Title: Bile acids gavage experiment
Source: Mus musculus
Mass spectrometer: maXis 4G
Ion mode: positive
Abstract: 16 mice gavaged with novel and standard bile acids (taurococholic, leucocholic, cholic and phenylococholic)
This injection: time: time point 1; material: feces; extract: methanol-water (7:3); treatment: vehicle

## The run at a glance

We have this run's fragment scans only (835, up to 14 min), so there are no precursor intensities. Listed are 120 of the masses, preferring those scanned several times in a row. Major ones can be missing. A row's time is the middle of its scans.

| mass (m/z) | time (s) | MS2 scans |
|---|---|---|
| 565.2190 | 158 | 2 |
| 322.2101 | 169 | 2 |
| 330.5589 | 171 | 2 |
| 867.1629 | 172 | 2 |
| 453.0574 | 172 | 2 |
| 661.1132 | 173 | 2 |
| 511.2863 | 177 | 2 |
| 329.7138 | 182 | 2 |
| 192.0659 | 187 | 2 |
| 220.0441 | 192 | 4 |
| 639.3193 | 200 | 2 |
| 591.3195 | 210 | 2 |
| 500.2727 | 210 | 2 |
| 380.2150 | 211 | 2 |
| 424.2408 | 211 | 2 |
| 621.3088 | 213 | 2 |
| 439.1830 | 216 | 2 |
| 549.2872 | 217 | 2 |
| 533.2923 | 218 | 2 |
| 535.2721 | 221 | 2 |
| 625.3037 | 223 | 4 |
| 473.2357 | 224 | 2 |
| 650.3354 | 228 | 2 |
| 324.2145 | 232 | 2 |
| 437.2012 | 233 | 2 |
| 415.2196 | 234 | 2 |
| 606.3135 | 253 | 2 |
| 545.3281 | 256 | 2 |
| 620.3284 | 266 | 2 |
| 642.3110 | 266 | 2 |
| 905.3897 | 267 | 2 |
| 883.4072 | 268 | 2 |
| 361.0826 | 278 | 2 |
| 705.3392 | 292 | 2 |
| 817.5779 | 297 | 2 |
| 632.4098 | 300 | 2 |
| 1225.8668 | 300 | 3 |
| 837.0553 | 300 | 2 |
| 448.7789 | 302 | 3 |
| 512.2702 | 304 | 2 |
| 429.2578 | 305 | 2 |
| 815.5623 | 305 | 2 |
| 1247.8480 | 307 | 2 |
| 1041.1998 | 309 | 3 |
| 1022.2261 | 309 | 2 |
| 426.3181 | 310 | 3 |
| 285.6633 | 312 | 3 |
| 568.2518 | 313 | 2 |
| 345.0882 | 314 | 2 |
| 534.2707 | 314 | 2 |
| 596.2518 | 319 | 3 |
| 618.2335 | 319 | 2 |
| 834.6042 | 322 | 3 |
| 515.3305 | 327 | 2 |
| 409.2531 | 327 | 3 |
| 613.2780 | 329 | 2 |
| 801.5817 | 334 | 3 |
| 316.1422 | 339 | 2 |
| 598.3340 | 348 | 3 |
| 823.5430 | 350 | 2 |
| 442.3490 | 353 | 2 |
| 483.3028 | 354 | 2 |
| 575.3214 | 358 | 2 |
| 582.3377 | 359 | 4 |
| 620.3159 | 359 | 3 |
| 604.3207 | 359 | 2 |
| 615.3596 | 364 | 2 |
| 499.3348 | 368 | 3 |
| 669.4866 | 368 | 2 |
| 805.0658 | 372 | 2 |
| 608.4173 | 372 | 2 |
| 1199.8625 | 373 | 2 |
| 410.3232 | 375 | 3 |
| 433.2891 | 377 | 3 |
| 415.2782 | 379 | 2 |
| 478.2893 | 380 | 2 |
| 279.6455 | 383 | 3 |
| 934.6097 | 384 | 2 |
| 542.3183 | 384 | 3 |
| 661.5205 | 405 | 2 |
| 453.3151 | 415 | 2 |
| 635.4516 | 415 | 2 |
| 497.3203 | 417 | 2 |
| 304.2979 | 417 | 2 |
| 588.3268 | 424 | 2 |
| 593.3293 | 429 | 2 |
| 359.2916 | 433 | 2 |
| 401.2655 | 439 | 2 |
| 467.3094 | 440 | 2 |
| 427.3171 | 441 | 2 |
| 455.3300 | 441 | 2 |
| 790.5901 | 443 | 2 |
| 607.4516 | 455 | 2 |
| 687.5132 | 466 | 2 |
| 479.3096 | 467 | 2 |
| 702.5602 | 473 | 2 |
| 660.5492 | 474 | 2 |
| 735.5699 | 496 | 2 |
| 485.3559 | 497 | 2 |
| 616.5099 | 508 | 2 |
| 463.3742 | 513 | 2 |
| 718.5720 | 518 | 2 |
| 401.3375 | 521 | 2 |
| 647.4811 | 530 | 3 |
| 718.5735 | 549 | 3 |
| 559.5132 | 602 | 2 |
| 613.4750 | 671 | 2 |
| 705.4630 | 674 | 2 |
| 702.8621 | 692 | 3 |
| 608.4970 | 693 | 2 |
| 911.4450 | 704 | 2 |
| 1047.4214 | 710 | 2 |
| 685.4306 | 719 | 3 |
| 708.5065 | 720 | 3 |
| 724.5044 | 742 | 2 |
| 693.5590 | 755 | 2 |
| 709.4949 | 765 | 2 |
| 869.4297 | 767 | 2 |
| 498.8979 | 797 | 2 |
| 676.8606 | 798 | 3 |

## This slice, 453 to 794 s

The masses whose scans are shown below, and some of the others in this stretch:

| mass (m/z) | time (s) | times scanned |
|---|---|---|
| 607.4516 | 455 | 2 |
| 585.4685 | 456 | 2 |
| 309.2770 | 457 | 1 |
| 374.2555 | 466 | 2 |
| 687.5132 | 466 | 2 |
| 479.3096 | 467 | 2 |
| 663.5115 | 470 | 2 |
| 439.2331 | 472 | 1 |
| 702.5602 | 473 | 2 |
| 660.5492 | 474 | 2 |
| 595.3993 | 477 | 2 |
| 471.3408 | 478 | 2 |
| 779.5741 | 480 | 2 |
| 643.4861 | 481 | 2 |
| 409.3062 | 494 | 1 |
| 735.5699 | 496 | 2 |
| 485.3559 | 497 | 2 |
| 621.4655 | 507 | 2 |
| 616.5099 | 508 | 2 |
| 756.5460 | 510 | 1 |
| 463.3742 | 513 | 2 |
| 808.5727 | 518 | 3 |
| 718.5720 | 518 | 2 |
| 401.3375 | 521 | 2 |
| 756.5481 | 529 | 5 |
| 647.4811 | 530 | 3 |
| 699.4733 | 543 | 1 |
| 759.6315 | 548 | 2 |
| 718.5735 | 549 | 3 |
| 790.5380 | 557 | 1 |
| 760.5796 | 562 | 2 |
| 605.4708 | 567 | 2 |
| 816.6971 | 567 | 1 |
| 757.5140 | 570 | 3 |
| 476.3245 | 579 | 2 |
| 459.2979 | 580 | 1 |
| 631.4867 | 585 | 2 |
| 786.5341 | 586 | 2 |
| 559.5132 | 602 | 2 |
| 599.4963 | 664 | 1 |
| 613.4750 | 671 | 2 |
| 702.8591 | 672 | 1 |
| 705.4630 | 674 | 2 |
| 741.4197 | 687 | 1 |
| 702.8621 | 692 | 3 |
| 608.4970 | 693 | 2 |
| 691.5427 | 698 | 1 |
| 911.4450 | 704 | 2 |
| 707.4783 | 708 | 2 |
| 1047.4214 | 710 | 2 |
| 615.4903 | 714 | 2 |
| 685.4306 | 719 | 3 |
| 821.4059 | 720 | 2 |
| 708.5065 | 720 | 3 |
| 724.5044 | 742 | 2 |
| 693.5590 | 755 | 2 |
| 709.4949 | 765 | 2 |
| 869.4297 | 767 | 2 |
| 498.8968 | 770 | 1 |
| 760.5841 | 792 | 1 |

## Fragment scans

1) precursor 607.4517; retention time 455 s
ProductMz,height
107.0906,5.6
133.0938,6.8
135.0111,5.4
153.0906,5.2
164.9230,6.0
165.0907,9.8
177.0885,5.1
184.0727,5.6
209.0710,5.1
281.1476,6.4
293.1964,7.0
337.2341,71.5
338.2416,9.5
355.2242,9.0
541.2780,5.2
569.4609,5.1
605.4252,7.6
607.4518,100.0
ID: Ion formula probably C34H64NaO7+. Confidence 0.57.
Annotated peaks:
  153.0906 C9H13O2+
  165.0907 C10H13O2+
  177.0885 C9H14NaO2+
  293.1964 C14H29O6+
  337.2341 C18H34NaO4+
  607.4518 C34H64NaO7+ precursor

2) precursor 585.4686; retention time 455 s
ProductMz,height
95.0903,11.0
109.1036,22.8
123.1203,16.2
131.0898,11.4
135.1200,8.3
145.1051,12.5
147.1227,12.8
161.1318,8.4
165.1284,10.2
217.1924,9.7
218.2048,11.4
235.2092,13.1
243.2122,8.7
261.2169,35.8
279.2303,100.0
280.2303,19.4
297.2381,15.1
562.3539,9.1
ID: Ion formula probably C34H65O7+. A better scan would help confirm this. Some main peaks are unassigned, so the spectrum may be mixed.

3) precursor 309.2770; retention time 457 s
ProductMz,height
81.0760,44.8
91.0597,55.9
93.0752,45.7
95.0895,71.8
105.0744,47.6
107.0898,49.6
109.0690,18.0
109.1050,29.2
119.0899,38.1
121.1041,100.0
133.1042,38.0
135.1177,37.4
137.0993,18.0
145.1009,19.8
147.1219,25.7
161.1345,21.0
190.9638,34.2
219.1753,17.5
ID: Ion formula C20H37O2+; adduct and structure open. Some main peaks are unassigned, so the spectrum may be mixed.

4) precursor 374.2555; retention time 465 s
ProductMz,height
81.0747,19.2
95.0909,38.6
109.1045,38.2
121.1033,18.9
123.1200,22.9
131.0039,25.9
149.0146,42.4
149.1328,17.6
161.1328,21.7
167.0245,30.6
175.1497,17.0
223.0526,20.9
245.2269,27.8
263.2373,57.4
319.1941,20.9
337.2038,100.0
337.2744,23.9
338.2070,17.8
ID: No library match. No confident formula. Low-mass fragments fit 161.1328 C12H17+, 149.1328 C11H17+.

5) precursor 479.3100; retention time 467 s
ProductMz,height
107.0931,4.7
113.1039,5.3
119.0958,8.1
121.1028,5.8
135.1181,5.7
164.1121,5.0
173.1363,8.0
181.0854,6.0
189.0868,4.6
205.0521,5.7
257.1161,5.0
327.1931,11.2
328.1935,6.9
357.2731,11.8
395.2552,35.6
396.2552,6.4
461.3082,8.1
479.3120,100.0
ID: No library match. No confident formula. Low-mass fragments fit 135.1181 C10H15+.

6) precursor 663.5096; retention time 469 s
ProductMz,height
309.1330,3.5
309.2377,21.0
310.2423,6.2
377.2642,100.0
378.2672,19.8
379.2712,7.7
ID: Ion formula probably C38H72NaO7+. Confidence 0.51.
Annotated peaks:
  377.2642 C21H38NaO4+

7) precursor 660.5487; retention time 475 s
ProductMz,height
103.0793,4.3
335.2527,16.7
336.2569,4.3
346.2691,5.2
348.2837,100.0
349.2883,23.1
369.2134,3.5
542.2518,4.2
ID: Ion formula probably C41H74NO5+.
Annotated peaks:
  348.2837 C26H36+•

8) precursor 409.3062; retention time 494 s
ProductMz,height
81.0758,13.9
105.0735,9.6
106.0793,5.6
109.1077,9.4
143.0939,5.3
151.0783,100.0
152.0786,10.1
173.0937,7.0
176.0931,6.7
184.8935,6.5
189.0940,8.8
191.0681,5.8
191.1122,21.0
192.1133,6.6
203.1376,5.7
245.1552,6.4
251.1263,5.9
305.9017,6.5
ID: Ion formula probably C28H41O2+. A better scan would help confirm this. Some main peaks are unassigned, so the spectrum may be mixed.

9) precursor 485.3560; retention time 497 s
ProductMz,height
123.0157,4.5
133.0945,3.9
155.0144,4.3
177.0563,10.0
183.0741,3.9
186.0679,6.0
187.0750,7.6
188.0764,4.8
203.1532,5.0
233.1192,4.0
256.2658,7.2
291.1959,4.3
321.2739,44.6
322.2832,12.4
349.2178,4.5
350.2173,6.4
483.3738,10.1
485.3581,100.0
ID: Ion formula probably C29H50NaO4+. This ion alone may not settle the call.

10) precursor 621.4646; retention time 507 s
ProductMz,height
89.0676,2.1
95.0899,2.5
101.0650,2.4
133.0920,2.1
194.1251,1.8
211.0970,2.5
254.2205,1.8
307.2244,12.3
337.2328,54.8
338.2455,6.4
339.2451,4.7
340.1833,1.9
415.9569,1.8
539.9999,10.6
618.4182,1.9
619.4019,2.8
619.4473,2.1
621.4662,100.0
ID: Ion formula probably C35H66NaO7+.

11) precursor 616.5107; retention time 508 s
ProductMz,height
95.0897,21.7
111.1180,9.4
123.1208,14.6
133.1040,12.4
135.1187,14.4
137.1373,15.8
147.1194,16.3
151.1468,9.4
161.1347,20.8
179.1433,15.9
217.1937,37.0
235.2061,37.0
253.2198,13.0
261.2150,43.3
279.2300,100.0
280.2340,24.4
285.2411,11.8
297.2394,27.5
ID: Ion formula probably C35H70NO7+. A better scan would help confirm this. Some main peaks are unassigned, so the spectrum may be mixed.

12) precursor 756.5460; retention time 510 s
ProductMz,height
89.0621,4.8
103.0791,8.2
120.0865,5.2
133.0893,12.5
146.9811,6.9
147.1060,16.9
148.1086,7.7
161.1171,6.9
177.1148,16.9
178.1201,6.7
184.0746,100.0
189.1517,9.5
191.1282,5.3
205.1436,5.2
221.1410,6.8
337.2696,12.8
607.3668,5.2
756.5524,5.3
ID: Ion C42H79NO8P+, likely [M+H]+ of C42H78NO8P; structure open. Confidence 0.74. Likely class: Glycerophospholipids.
Annotated peaks:
  133.0893 C9H11N+•
  161.1171 C8H17O3+
  191.1282 C9H19O4+
  205.1436 C10H21O4+
  756.5524 C42H79NO8P+ precursor

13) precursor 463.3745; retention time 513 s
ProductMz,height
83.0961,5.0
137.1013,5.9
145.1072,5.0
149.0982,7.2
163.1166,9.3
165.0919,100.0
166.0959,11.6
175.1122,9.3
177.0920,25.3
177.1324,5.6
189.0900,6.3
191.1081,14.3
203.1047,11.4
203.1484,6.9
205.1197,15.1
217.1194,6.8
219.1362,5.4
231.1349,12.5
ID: Ion C29H51O4+, likely [M+H]+ of C29H50O4; structure open. A better scan would help confirm this. Confidence 0.73.
Annotated peaks:
  165.0919 C10H13O2+
  175.1122 C12H15O+
  177.0920 C11H13O2+
  189.0900 C12H13O2+
  191.1081 C12H15O2+

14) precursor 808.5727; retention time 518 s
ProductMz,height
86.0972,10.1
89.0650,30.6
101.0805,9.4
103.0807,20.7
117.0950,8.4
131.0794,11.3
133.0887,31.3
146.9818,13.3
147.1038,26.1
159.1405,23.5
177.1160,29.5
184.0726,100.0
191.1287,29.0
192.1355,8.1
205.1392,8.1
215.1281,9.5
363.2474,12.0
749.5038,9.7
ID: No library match. No confident formula. Low-mass fragments fit 86.0972 C5H12N+.

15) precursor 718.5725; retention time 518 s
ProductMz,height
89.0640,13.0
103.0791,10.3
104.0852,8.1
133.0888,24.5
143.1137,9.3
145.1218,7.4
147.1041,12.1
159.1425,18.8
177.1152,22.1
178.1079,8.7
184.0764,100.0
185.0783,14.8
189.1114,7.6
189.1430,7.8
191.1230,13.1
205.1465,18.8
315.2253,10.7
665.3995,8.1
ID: Likely the lipid PC O-32:1 (C40H80NO7P, [M+H]+). Confidence 0.74.
Annotated peaks:
  145.1218 C8H17O2+
  147.1041 C10H13N+•
  177.1152 C11H15NO+•
  178.1079 C7H16NO4+
  184.0764 C12H10NO+
  189.1114 C9H17O4+
  205.1465 C13H19NO+•

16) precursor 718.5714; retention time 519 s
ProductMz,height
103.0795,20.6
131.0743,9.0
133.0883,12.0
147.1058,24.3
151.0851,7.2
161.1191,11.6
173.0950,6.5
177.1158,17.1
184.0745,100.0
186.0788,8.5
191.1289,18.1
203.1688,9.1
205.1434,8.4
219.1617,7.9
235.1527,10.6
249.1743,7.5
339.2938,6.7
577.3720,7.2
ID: [M+H]+ of PC O-32:1, C40H80NO7P (rule-based lipid annotation). Only the total of carbons and double bonds is known.
Annotated peaks:
  161.1191 C11H15N+•
  173.0950 C12H13O+
  177.1158 C11H15NO+•
  191.1289 C9H19O4+
  205.1434 C10H21O4+

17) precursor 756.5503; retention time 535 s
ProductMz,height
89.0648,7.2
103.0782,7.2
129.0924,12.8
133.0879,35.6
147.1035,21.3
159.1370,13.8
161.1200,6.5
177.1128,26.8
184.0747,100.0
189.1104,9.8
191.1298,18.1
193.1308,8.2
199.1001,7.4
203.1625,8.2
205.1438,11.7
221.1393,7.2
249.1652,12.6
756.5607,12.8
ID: [M+H]+ of PC 34:3, C42H78NO8P (rule-based lipid annotation).
Annotated peaks:
  129.0924 C7H13O2+
  147.1035 C10H13N+•
  159.1370 C9H19O2+
  191.1298 C12H17NO+•
  205.1438 C10H21O4+
  249.1652 C19H21+
  756.5607 C42H79NO8P+ precursor

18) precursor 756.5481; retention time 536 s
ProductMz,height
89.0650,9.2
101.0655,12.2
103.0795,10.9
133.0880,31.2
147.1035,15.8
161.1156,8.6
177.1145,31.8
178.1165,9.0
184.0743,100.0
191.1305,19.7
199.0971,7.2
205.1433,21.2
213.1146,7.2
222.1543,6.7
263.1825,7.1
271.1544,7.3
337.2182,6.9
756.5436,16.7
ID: Level 3: PC 34:3 | C42H78NO8P | [M+H]+. Only the total of carbons and double bonds is known.
Annotated peaks:
  147.1035 C10H13N+•
  184.0743 C5H15NO4P+
  191.1305 C12H17NO+•
  199.0971 C10H15O4+
  205.1433 C10H21O4+
  271.1544 C14H23O5+
  337.2182 C23H29O2+

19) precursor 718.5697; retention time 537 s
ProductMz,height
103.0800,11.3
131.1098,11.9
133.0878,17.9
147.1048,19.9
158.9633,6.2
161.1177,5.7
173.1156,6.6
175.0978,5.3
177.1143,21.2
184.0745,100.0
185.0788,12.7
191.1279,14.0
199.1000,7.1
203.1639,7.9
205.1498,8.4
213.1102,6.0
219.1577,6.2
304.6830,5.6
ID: Level 3: PC O-32:1 | C40H80NO7P | [M+H]+. Sum composition; the individual chains are not resolved.
Annotated peaks:
  147.1048 C10H13N+•
  161.1177 C8H17O3+
  175.0978 C8H15O4+
  191.1279 C9H19O4+
  203.1639 C11H23O3+

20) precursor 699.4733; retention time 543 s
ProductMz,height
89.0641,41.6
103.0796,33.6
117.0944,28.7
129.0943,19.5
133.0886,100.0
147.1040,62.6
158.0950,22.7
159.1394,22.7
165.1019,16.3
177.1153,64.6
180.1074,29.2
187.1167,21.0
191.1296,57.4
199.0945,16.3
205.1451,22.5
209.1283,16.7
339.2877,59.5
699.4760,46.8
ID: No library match. No confident formula. Low-mass fragments fit 159.1394 C9H19O2+.

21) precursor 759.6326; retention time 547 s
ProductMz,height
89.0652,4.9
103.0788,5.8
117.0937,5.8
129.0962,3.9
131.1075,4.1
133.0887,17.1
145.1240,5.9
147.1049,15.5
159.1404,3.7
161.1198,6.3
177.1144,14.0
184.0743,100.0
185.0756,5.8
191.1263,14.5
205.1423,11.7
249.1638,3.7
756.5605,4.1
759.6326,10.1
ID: Lipid: SM 38:1;O2 (C43H87N2O6P, [M+H]+). Sum composition; the individual chains are not resolved.
Annotated peaks:
  131.1075 C7H15O2+
  184.0743 C5H15NO4P+
  759.6326 C43H88N2O6P+ precursor

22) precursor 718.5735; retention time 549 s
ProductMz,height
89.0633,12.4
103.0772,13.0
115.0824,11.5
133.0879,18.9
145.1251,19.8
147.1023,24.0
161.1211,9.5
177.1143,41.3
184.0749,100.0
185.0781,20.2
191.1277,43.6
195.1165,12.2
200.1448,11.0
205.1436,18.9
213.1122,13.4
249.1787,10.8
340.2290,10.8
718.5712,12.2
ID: ether phosphatidylcholine; PC O-32:1; C40H80NO7P; [M+H]+.
Annotated peaks:
  147.1023 C7H15O3+
  191.1277 C9H19O4+
  195.1165 C15H15+
  200.1448 C14H18N+
  205.1436 C10H21O4+
  213.1122 C11H17O4+
  340.2290 C22H30NO2+
  718.5712 C40H81NO7P+ precursor

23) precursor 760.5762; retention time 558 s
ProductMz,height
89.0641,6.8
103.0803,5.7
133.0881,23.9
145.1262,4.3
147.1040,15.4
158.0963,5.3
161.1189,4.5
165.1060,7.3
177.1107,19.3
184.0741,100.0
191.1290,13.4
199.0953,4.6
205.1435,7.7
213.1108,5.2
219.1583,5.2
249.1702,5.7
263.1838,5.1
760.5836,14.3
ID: Lipid: PC 34:1 (C42H82NO8P, [M+H]+). Sum composition; the individual chains are not resolved.
Annotated peaks:
  147.1040 C10H13N+•
  158.0963 C11H12N+
  184.0741 C5H15NO4P+
  191.1290 C9H19O4+
  199.0953 C10H15O4+
  205.1435 C10H21O4+
  213.1108 C11H17O4+
  219.1583 C11H23O4+
  249.1702 C12H25O5+
  263.1838 C13H27O5+
  760.5836 C42H83NO8P+ precursor

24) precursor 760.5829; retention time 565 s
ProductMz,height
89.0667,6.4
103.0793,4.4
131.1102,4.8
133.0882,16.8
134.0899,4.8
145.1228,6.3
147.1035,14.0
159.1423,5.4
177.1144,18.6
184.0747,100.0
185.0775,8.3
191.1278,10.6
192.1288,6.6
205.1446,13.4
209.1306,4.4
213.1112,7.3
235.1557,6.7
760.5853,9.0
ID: [M+H]+ of PC 34:1, C42H82NO8P (rule-based lipid annotation).
Annotated peaks:
  145.1228 C8H17O2+
  147.1035 C10H13N+•
  191.1278 C9H19O4+
  205.1446 C10H21O4+
  209.1306 C9H22O3P+
  213.1112 C11H17O4+
  235.1557 C11H23O5+
  760.5853 C42H83NO8P+ precursor

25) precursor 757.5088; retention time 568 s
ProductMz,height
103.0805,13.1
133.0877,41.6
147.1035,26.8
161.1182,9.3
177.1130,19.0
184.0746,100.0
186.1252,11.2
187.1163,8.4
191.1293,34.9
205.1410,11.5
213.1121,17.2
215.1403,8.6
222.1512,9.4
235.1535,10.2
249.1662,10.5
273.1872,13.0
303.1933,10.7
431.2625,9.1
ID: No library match. No confident formula. Low-mass fragments fit 161.1182 C8H17O3+.

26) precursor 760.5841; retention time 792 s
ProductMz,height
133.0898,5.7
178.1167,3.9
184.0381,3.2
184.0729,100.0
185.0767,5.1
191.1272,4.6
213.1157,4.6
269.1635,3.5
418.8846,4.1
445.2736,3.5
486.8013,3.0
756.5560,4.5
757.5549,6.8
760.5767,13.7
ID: Level 3: PC 34:1 | C42H82NO8P | [M+H]+.
Annotated peaks:
  184.0729 C5H15NO4P+
  191.1272 C9H19O4+

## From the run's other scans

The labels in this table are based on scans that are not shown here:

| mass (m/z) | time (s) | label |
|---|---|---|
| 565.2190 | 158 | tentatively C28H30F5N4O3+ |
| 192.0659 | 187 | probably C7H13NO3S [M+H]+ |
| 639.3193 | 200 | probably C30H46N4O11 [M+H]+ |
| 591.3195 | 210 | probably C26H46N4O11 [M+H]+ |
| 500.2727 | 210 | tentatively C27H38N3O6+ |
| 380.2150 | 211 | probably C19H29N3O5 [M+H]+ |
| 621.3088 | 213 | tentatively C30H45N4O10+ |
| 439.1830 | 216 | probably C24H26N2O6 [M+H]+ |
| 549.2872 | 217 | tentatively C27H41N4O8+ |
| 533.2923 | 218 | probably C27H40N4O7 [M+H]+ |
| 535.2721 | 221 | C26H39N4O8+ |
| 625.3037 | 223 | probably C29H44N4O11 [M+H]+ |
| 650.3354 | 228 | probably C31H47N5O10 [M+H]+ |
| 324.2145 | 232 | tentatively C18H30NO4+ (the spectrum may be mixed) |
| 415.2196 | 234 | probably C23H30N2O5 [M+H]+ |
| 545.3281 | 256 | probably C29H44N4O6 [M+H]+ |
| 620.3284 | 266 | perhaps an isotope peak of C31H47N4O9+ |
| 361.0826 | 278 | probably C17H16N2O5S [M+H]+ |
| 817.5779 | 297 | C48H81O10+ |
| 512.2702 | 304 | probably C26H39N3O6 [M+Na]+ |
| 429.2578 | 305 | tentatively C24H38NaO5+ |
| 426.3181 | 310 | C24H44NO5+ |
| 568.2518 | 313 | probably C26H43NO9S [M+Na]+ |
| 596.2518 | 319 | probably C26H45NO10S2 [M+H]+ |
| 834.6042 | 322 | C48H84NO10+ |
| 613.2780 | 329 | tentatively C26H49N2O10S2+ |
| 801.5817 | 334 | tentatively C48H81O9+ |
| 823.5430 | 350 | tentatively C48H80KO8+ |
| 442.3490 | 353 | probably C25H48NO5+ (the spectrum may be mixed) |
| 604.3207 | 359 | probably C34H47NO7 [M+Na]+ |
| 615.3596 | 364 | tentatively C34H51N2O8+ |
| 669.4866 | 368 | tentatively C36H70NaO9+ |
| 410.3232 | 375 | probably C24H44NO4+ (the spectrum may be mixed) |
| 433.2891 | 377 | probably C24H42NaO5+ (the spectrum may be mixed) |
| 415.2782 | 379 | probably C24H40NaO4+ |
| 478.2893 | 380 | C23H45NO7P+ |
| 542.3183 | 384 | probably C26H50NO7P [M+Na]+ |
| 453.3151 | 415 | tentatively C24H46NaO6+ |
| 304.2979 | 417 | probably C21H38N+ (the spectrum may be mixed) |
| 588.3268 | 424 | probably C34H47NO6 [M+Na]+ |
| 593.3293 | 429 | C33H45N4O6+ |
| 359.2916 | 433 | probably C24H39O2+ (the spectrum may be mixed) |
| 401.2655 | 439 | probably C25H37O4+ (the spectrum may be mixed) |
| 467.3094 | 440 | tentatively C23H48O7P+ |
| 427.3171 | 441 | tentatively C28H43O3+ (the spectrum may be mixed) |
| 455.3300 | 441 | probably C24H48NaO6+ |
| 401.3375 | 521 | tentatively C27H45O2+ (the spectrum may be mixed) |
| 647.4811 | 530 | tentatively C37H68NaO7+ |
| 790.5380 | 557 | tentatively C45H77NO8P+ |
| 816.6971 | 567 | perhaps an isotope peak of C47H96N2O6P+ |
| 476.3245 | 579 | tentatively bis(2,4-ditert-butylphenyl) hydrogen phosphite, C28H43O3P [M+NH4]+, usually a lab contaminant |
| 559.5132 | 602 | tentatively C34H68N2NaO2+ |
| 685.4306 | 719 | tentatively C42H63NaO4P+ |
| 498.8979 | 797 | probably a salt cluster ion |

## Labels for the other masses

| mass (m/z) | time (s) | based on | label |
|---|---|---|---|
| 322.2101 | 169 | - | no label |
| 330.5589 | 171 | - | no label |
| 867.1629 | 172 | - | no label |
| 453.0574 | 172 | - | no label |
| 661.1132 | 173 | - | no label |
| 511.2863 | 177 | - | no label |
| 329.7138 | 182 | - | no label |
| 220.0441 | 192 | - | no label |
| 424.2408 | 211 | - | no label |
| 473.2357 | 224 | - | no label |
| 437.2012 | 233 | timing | probably [M+Na]+ of the molecule that gives 415.2196 (C23H30N2O5) |
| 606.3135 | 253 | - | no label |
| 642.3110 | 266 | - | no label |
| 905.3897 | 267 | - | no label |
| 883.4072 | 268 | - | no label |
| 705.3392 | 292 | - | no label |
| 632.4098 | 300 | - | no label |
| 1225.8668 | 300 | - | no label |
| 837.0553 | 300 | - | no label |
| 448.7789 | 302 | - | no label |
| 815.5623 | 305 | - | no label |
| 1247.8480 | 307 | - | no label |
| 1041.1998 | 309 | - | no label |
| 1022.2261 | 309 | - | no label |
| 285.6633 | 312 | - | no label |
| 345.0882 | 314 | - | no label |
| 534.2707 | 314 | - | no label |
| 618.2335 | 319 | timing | probably [M+Na]+ of the molecule that gives 596.2518 (C26H45NO10S2) |
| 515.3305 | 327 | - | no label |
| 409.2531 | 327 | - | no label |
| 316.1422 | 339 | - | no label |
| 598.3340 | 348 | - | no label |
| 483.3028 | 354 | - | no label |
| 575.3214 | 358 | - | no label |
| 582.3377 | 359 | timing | probably [M+H]+ of the molecule that gives 604.3207 (C34H47NO7) |
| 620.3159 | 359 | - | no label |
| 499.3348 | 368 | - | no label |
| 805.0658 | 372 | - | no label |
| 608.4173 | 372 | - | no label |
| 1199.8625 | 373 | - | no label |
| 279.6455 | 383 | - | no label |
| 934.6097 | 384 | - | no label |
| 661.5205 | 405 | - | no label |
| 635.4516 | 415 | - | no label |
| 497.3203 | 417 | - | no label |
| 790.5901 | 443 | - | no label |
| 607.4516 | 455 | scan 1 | tentatively C34H64NaO7+ |
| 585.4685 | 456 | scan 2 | tentatively C34H65O7+ (the spectrum may be mixed) |
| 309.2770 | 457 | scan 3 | probably C20H37O2+ (the spectrum may be mixed) |
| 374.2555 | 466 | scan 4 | no label |
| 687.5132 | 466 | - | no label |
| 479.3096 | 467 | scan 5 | no label |
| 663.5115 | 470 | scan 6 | tentatively C38H72NaO7+ |
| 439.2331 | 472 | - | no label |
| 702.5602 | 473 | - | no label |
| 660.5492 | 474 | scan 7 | tentatively C41H74NO5+ |
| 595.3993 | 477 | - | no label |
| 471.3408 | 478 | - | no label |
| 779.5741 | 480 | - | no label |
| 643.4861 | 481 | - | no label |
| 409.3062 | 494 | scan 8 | tentatively C28H41O2+ (the spectrum may be mixed) |
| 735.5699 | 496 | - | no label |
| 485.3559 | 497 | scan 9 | tentatively C29H50NaO4+ |
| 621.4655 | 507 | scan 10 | tentatively C35H66NaO7+ |
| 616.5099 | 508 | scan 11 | tentatively C35H70NO7+ (the spectrum may be mixed) |
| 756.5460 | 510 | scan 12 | probably C42H78NO8P [M+H]+ |
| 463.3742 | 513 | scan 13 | probably C29H50O4 [M+H]+ |
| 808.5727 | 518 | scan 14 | no label |
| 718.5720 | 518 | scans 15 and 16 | likely PC O-32:1, C40H80NO7P [M+H]+ |
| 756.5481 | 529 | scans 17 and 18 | PC 34:3, C42H78NO8P [M+H]+ |
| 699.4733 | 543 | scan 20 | no label |
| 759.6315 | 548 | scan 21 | SM 38:1;O2, C43H87N2O6P [M+H]+ |
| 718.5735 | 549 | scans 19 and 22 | PC O-32:1, C40H80NO7P [M+H]+ |
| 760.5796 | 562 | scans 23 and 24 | PC 34:1, C42H82NO8P [M+H]+ |
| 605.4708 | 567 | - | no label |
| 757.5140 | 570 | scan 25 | no label |
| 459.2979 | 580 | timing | probably [M+H]+ of the molecule that gives 476.3245 (C28H43O3P), usually a lab contaminant |
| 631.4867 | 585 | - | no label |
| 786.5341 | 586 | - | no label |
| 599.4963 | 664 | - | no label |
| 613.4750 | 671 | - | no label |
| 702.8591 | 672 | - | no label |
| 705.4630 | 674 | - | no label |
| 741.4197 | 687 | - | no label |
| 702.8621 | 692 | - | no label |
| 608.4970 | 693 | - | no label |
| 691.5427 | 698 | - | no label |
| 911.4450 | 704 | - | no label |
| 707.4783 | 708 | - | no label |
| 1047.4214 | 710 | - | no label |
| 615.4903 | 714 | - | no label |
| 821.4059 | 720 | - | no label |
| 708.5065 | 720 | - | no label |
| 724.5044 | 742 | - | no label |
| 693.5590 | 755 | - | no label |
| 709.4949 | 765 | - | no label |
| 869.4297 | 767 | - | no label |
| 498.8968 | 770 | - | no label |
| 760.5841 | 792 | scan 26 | PC 34:1, C42H82NO8P [M+H]+ |
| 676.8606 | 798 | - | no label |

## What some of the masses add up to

- At 234 s, 2 masses probably come from one molecule, C23H30N2O5: 415.2196 [M+H]+ and 437.2012 [M+Na]+.
- At 319 s, 2 masses probably come from one molecule, C26H45NO10S2: 596.2518 [M+H]+ and 618.2335 [M+Na]+.
- At 359 s, 2 masses probably come from one molecule, C34H47NO7: 604.3207 [M+Na]+ and 582.3377 [M+H]+.
- At 579 s, 2 masses probably come from one molecule, tentatively bis(2,4-ditert-butylphenyl) hydrogen phosphite (C28H43O3P), usually a lab contaminant: 476.3245 [M+NH4]+ and 459.2979 [M+H]+.